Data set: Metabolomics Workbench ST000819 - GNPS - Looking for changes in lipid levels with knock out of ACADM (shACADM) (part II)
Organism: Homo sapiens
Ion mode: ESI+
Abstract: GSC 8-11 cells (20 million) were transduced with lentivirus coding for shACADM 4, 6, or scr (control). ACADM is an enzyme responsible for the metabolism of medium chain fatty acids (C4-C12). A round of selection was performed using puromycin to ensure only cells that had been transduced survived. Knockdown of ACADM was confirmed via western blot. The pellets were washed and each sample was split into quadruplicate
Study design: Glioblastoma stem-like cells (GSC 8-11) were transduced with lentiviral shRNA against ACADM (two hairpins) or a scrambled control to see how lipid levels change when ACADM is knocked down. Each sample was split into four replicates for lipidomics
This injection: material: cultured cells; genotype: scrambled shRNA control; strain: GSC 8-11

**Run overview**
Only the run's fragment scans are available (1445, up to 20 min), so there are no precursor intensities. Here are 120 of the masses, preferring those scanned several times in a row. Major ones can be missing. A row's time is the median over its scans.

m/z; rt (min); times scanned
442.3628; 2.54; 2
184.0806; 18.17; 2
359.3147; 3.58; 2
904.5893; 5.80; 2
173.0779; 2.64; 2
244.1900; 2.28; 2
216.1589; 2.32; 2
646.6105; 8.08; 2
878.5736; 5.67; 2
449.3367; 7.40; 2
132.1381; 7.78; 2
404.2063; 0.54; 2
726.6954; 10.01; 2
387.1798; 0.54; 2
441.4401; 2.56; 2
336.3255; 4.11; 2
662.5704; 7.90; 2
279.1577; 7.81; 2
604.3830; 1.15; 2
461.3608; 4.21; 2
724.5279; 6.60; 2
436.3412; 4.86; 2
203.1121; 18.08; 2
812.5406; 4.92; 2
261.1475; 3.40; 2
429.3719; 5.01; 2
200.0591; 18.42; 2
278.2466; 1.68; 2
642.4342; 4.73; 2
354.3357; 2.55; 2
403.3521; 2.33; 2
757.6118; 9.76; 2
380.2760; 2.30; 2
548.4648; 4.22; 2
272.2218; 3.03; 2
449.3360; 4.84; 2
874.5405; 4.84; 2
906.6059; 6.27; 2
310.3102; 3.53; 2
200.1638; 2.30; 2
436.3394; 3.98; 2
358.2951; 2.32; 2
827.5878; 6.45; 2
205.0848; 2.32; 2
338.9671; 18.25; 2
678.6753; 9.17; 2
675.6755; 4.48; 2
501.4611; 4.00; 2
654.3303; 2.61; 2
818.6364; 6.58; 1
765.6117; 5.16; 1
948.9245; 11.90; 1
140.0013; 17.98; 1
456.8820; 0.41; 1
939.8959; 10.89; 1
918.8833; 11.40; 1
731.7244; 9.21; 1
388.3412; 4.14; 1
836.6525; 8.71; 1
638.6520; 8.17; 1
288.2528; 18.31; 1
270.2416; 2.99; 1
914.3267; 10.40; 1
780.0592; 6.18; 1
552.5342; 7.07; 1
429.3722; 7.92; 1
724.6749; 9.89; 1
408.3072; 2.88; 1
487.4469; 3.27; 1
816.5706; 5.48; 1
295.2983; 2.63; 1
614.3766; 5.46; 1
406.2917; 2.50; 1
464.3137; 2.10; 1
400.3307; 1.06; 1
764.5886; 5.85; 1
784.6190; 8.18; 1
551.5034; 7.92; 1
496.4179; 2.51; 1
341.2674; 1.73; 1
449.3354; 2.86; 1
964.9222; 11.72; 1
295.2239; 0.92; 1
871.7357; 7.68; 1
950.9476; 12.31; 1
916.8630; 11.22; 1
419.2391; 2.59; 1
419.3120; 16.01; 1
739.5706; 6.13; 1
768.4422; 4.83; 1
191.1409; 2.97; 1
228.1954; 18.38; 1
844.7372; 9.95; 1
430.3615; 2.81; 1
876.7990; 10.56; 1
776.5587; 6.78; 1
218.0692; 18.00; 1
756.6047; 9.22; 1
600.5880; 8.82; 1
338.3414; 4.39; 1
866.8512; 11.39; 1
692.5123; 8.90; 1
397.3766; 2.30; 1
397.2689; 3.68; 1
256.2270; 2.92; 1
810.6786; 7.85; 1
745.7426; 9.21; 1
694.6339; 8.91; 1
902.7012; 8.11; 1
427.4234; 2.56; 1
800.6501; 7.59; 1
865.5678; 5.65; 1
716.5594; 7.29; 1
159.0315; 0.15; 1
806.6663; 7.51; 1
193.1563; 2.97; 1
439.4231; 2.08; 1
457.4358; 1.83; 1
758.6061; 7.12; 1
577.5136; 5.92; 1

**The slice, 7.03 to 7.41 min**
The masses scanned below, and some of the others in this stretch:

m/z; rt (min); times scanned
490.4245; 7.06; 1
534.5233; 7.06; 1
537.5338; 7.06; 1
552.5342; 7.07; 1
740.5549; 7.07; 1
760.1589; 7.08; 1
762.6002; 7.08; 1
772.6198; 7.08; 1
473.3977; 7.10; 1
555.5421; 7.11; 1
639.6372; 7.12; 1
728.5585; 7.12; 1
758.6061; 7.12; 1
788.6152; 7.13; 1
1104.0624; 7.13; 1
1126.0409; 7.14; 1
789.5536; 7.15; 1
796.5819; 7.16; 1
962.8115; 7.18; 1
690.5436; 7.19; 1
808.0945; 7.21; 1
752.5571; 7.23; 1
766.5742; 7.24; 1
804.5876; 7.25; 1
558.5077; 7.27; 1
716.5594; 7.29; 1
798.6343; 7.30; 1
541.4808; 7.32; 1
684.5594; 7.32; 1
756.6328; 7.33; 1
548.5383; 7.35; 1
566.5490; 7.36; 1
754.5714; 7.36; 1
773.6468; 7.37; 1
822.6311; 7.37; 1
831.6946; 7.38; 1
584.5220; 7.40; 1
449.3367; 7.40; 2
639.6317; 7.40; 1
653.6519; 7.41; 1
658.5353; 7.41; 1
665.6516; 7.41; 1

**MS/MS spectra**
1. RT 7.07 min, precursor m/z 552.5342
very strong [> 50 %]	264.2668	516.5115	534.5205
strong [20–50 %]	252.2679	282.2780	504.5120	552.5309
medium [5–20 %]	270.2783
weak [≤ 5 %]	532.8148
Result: The fragments point to ceramide: Cer 18:1;O2/17:0, C35H69NO3, [M+H]+.
Peak assignments:
252.2679 C17H34N+
264.2668 C18H34N+
270.2783 C17H36NO+
282.2780 C18H36NO+
504.5120 C34H66NO+
516.5115 C35H66NO+
534.5205 C35H68NO2+
552.5309 C35H70NO3+ (precursor)

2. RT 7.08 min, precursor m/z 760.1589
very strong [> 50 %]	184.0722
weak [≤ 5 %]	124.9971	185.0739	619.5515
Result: Reads as siloxane background ion. This scan alone may not settle the call.

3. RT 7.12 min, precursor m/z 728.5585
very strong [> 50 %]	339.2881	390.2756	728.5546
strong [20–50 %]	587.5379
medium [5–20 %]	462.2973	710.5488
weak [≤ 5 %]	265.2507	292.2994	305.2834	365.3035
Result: A weak lead: PE O-36:3, C41H78NO7P, [M+H]+.
Peak assignments:
339.2881 C21H39O3+
365.3035 C23H41O3+
390.2756 C20H41NO4P+
462.2973 C23H45NO6P+
587.5379 C39H71O3+
710.5488 C41H77NO6P+
728.5546 C41H79NO7P+ (precursor)

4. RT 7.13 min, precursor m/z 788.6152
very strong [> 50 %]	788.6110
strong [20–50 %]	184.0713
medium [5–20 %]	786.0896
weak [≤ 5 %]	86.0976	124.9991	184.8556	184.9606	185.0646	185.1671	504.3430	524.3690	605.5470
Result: [M+H]+ of PC 36:1, C44H86NO8P (rule-based lipid annotation).
Peak assignments:
124.9991 C2H6O4P+
524.3690 C26H55NO7P+
788.6110 C44H87NO8P+ (precursor)

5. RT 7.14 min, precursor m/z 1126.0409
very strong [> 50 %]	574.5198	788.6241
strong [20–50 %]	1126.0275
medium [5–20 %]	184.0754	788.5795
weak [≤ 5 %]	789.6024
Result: Comes out with scan 1, and the two masses fit one molecule, C35H69NO3, as [M+H]+ there and [2M+Na]+ here. So this ion is probably C70H138N2NaO6+.

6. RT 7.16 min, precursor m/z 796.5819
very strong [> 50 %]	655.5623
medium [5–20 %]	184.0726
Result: The ion is C45H83NO8P+. Class: Glycerophospholipids.
Peak assignments:
184.0726 C5H15NO4P+
655.5623 C43H75O4+

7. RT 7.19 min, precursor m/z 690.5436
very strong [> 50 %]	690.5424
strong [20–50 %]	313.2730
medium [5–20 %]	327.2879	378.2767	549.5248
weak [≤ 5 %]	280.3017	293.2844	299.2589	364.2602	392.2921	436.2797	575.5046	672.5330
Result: C38H77NO7P+; most likely C38H76NO7P as [M+H]+. No structure assigned.
Peak assignments:
293.2844 C20H37O+
299.2589 C18H35O3+
313.2730 C19H37O3+
327.2879 C20H39O3+
364.2602 C18H39NO4P+
392.2921 C20H43NO4P+
436.2797 C21H43NO6P+
549.5248 C36H69O3+
575.5046 C37H67O4+
672.5330 C38H75NO6P+
690.5424 C38H77NO7P+ (precursor)

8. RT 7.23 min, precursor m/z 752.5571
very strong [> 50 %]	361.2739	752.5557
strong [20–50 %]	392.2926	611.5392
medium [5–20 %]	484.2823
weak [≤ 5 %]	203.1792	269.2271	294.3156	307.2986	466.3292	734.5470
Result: [M+H]+ of PE O-38:5, C43H78NO7P.
Peak assignments:
203.1792 C15H23+
294.3156 C20H40N+
307.2986 C21H39O+
361.2739 C23H37O3+
484.2823 C25H43NO6P+
611.5392 C41H71O3+
734.5470 C43H77NO6P+
752.5557 C43H79NO7P+ (precursor)

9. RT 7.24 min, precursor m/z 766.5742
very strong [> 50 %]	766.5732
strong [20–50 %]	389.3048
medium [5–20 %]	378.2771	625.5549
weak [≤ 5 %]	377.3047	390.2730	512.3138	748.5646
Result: The ion is C44H81NO7P+. Class: Glycerophospholipids.
Peak assignments:
377.3047 C24H41O3+
389.3048 C25H41O3+
512.3138 C27H47NO6P+
625.5549 C42H73O3+
748.5646 C44H79NO6P+
766.5732 C44H81NO7P+ (precursor)

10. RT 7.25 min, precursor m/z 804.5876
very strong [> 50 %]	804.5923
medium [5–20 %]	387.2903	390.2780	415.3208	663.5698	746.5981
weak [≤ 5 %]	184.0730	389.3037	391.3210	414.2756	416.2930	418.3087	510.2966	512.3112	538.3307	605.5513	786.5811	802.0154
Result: The ion is C47H83NO7P+. Class: Glycerophospholipids.
Peak assignments:
184.0730 C5H15NO4P+
387.2903 C25H39O3+
389.3037 C25H41O3+
391.3210 C25H43O3+
415.3208 C27H43O3+
510.2966 C27H45NO6P+
512.3112 C27H47NO6P+
538.3307 C29H49NO6P+
605.5513 C39H73O4+
663.5698 C45H75O3+
746.5981 C46H83O5P+•
786.5811 C47H81NO6P+
804.5923 C47H83NO7P+ (precursor)

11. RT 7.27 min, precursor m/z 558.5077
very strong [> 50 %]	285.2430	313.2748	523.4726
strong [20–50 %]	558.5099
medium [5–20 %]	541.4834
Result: DG 14:0_16:0, C33H64O5, [M+NH4]+; diacylglycerol by its class-specific fragments.
Peak assignments:
285.2430 C17H33O3+
313.2748 C19H37O3+
523.4726 C33H63O4+
541.4834 C33H65O5+
558.5099 C33H68NO5+ (precursor)

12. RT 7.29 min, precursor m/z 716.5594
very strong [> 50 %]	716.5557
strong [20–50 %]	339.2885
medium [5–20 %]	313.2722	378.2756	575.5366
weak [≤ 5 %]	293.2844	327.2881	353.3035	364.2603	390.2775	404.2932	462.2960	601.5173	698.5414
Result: C40H79NO7P+; most likely C40H78NO7P as [M+H]+. No structure assigned. Class: Glycerophospholipids.
Peak assignments:
293.2844 C20H37O+
313.2722 C19H37O3+
327.2881 C20H39O3+
339.2885 C21H39O3+
353.3035 C22H41O3+
364.2603 C18H39NO4P+
378.2756 C19H41NO4P+
404.2932 C21H43NO4P+
462.2960 C23H45NO6P+
575.5366 C38H71O3+
601.5173 C39H69O4+
716.5557 C40H79NO7P+ (precursor)

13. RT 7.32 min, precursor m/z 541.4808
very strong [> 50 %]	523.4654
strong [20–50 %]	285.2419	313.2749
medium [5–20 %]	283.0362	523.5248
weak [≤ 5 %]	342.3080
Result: Comes out with scan 11, and together they fit one molecule, C33H64O5, as [M+NH4]+ there and [M+H]+ here. That would make the ion C33H65O5+.

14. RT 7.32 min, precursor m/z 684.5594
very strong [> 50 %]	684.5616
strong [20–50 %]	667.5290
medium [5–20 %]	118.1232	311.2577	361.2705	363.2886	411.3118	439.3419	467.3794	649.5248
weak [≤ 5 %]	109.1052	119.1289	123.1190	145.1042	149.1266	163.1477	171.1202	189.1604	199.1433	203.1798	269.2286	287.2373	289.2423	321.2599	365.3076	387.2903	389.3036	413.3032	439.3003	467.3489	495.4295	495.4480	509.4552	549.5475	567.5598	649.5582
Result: Neutral losses: H2O + NH3 to 649.5248. Small ions: 118.1232 C6H16NO+.

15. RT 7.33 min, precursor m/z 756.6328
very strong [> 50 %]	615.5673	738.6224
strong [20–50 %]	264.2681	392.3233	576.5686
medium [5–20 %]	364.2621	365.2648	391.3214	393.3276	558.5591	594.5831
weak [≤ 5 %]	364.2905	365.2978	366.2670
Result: [M+H]+ of HexCer 38:1;O2, C44H85NO8.
Peak assignments:
264.2681 C18H34N+
364.2621 C25H34NO+
391.3214 C25H43O3+
558.5591 C38H72NO+
576.5686 C38H74NO2+
594.5831 C38H76NO3+
615.5673 C41H75O3+
738.6224 C44H84NO7+

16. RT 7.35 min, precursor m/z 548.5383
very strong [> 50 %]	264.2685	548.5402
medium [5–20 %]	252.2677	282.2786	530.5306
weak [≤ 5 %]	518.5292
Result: The ion is C36H70NO2+.
Peak assignments:
252.2677 C17H34N+
264.2685 C18H34N+
282.2786 C18H36NO+
530.5306 C36H68NO+
548.5402 C36H70NO2+ (precursor)

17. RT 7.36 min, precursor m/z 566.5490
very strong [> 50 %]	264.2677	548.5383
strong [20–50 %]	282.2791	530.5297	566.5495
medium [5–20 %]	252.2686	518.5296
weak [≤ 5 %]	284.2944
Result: Level 3: Cer 18:1;O2/18:0 | C36H71NO3 | [M+H]+.
Peak assignments:
252.2686 C17H34N+
264.2677 C18H34N+
282.2791 C18H36NO+
284.2944 C18H38NO+
518.5296 C35H68NO+
530.5297 C36H68NO+
548.5383 C36H70NO2+
566.5495 C36H72NO3+ (precursor)

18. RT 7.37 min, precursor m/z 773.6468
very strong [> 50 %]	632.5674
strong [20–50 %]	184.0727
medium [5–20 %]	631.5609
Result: The ion is C44H90N2O6P+.

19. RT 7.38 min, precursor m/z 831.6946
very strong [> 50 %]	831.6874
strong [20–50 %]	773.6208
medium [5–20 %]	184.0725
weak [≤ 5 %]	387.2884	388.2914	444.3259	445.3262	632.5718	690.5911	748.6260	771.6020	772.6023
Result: Tentative composition C47H96N2O7P+.
Peak assignments:
184.0725 C5H15NO4P+
387.2884 C25H39O3+
632.5718 C37H79NO4P+
748.6260 C42H87NO7P+
773.6208 C43H86N2O7P+
831.6874 C47H96N2O7P+ (precursor)

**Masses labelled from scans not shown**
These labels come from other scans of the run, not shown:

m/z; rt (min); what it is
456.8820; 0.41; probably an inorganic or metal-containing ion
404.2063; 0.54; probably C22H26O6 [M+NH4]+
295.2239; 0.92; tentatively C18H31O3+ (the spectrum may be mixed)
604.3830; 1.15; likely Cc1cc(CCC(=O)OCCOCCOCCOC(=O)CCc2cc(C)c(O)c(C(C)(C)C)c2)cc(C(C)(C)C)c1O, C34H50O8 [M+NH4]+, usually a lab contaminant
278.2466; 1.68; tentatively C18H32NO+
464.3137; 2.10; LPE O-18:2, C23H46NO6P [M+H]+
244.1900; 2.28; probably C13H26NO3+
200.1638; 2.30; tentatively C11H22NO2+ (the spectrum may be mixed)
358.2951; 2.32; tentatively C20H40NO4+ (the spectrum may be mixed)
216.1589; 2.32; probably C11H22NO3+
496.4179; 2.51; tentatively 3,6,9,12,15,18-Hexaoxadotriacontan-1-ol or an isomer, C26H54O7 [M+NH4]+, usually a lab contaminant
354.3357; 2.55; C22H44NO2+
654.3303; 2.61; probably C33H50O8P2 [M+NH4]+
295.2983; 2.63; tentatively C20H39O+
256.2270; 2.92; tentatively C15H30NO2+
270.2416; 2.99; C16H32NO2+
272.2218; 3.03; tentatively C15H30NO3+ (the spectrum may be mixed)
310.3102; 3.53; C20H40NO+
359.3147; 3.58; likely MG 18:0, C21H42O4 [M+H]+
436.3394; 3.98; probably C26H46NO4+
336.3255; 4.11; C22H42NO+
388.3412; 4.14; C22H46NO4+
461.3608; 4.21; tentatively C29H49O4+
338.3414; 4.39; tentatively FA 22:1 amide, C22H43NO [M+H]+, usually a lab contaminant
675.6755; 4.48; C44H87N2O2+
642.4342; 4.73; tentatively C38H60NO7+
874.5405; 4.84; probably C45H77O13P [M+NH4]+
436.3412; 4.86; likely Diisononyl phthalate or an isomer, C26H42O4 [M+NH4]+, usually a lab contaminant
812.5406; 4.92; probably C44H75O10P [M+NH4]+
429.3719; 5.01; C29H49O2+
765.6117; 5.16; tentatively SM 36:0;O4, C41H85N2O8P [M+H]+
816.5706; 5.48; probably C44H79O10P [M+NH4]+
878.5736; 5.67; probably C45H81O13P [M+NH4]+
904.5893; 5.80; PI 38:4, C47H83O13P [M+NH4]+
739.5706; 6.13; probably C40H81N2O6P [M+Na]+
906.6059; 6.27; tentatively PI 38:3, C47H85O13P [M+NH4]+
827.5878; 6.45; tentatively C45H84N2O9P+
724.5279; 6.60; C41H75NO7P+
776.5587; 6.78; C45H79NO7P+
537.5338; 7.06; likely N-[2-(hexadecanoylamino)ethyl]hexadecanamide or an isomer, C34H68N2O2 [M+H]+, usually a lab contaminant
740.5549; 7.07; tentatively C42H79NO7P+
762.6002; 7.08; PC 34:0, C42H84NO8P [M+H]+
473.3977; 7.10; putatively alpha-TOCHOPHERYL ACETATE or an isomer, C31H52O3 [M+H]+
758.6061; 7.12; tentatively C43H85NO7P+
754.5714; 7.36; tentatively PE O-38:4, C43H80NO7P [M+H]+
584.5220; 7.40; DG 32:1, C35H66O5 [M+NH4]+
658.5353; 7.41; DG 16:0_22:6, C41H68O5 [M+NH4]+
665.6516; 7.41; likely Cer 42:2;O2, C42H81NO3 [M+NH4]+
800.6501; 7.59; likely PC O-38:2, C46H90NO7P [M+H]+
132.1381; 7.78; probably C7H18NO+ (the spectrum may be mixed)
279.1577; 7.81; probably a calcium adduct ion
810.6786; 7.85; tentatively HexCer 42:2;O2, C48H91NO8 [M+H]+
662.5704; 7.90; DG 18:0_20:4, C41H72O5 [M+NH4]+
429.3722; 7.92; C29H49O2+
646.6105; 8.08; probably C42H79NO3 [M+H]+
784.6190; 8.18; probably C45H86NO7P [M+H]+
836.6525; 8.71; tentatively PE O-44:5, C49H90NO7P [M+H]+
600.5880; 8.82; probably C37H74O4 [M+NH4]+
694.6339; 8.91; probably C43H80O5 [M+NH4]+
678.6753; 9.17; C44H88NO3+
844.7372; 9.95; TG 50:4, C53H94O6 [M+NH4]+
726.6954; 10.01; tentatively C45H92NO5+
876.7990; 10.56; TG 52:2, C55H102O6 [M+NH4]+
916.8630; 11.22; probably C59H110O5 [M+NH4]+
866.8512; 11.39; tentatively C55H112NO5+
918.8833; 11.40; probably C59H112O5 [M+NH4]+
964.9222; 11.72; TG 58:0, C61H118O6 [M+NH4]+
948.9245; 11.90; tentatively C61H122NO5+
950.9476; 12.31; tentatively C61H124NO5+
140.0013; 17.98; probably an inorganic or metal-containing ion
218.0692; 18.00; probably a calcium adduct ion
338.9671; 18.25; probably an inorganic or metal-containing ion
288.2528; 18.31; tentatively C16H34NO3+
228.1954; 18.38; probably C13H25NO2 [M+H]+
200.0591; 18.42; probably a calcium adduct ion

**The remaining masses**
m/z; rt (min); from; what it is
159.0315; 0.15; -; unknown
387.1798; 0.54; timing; probably [M+H]+ of the molecule that gives 404.2063 (C22H26O6)
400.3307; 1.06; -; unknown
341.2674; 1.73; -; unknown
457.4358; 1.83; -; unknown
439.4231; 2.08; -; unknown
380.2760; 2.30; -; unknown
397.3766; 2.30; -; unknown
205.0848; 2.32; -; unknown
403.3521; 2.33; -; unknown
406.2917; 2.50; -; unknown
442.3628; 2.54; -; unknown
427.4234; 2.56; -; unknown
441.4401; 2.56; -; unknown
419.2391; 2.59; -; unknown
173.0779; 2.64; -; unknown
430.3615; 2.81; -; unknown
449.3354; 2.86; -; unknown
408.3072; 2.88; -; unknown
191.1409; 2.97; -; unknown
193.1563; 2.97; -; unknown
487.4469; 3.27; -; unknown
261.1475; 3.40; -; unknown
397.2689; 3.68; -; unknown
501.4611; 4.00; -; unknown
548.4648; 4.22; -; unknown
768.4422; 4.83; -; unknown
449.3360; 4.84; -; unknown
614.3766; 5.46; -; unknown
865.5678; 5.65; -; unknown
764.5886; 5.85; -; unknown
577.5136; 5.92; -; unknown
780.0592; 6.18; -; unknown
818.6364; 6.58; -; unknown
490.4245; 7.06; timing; probably [M+NH4]+ of the molecule that gives 473.3977 (putatively alpha-TOCHOPHERYL ACETATE or an isomer)
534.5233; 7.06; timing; probably [M+H-H2O]+ of the molecule that gives 552.5342 (Cer 18:1;O2/17:0)
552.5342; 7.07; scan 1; Cer 18:1;O2/17:0, C35H69NO3 [M+H]+
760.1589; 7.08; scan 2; probably a siloxane background ion
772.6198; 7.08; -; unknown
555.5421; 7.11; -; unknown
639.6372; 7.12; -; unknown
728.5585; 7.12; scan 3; tentatively PE O-36:3, C41H78NO7P [M+H]+
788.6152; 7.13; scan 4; PC 36:1, C44H86NO8P [M+H]+
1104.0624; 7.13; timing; probably [2M+H]+ of the molecule that gives 552.5342 (Cer 18:1;O2/17:0)
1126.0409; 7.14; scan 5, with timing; probably [2M+Na]+ of the molecule that gives 552.5342 (Cer 18:1;O2/17:0)
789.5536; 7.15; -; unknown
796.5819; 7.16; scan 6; C45H83NO8P+
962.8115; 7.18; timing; probably [2M+NH4]+ of the molecule that gives 473.3977 (putatively alpha-TOCHOPHERYL ACETATE or an isomer)
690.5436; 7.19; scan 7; probably C38H76NO7P [M+H]+
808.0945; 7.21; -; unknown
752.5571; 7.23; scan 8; PE O-38:5, C43H78NO7P [M+H]+
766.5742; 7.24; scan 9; C44H81NO7P+
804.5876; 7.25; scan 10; C47H83NO7P+
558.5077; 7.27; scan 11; DG 14:0_16:0, C33H64O5 [M+NH4]+
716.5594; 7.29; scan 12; probably C40H78NO7P [M+H]+
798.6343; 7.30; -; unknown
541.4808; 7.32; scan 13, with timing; probably [M+H]+ of the molecule that gives 558.5077 (DG 14:0_16:0)
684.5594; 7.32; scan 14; unknown
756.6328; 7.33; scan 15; HexCer 38:1;O2, C44H85NO8 [M+H]+
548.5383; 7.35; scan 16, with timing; probably [M+H-H2O]+ of the molecule that gives 566.5490 (Cer 18:1;O2/18:0)
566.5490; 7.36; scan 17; Cer 18:1;O2/18:0, C36H71NO3 [M+H]+
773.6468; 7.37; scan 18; probably C44H90N2O6P+
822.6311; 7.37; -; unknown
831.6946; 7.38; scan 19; tentatively C47H96N2O7P+
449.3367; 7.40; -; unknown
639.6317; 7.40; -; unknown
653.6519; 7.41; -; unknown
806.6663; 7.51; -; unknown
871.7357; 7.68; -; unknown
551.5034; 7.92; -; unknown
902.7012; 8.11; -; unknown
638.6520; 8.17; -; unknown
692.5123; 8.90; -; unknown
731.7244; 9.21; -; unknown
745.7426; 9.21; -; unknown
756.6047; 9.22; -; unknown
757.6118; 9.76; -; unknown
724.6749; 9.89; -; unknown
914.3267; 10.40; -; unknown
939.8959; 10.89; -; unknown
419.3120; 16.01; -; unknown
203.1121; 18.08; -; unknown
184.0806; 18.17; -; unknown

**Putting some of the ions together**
- At 0.54 min, 2 masses probably come from one molecule, C22H26O6: 404.2063 [M+NH4]+ and 387.1798 [M+H]+.
- At 7.07 min, 4 masses probably come from one molecule, Cer 18:1;O2/17:0 (C35H69NO3): 552.5342 [M+H]+, 534.5233 [M+H-H2O]+, 1104.0624 [2M+H]+ and 1126.0409 [2M+Na]+.
- At 7.10 min, 3 masses probably come from one molecule, putatively alpha-TOCHOPHERYL ACETATE or an isomer (C31H52O3): 473.3977 [M+H]+, 490.4245 [M+NH4]+ and 962.8115 [2M+NH4]+.
- At 7.27 min, 2 masses probably come from one molecule, DG 14:0_16:0 (C33H64O5): 558.5077 [M+NH4]+ and 541.4808 [M+H]+.
- At 7.36 min, 2 masses probably come from one molecule, Cer 18:1;O2/18:0 (C36H71NO3): 566.5490 [M+H]+ and 548.5383 [M+H-H2O]+.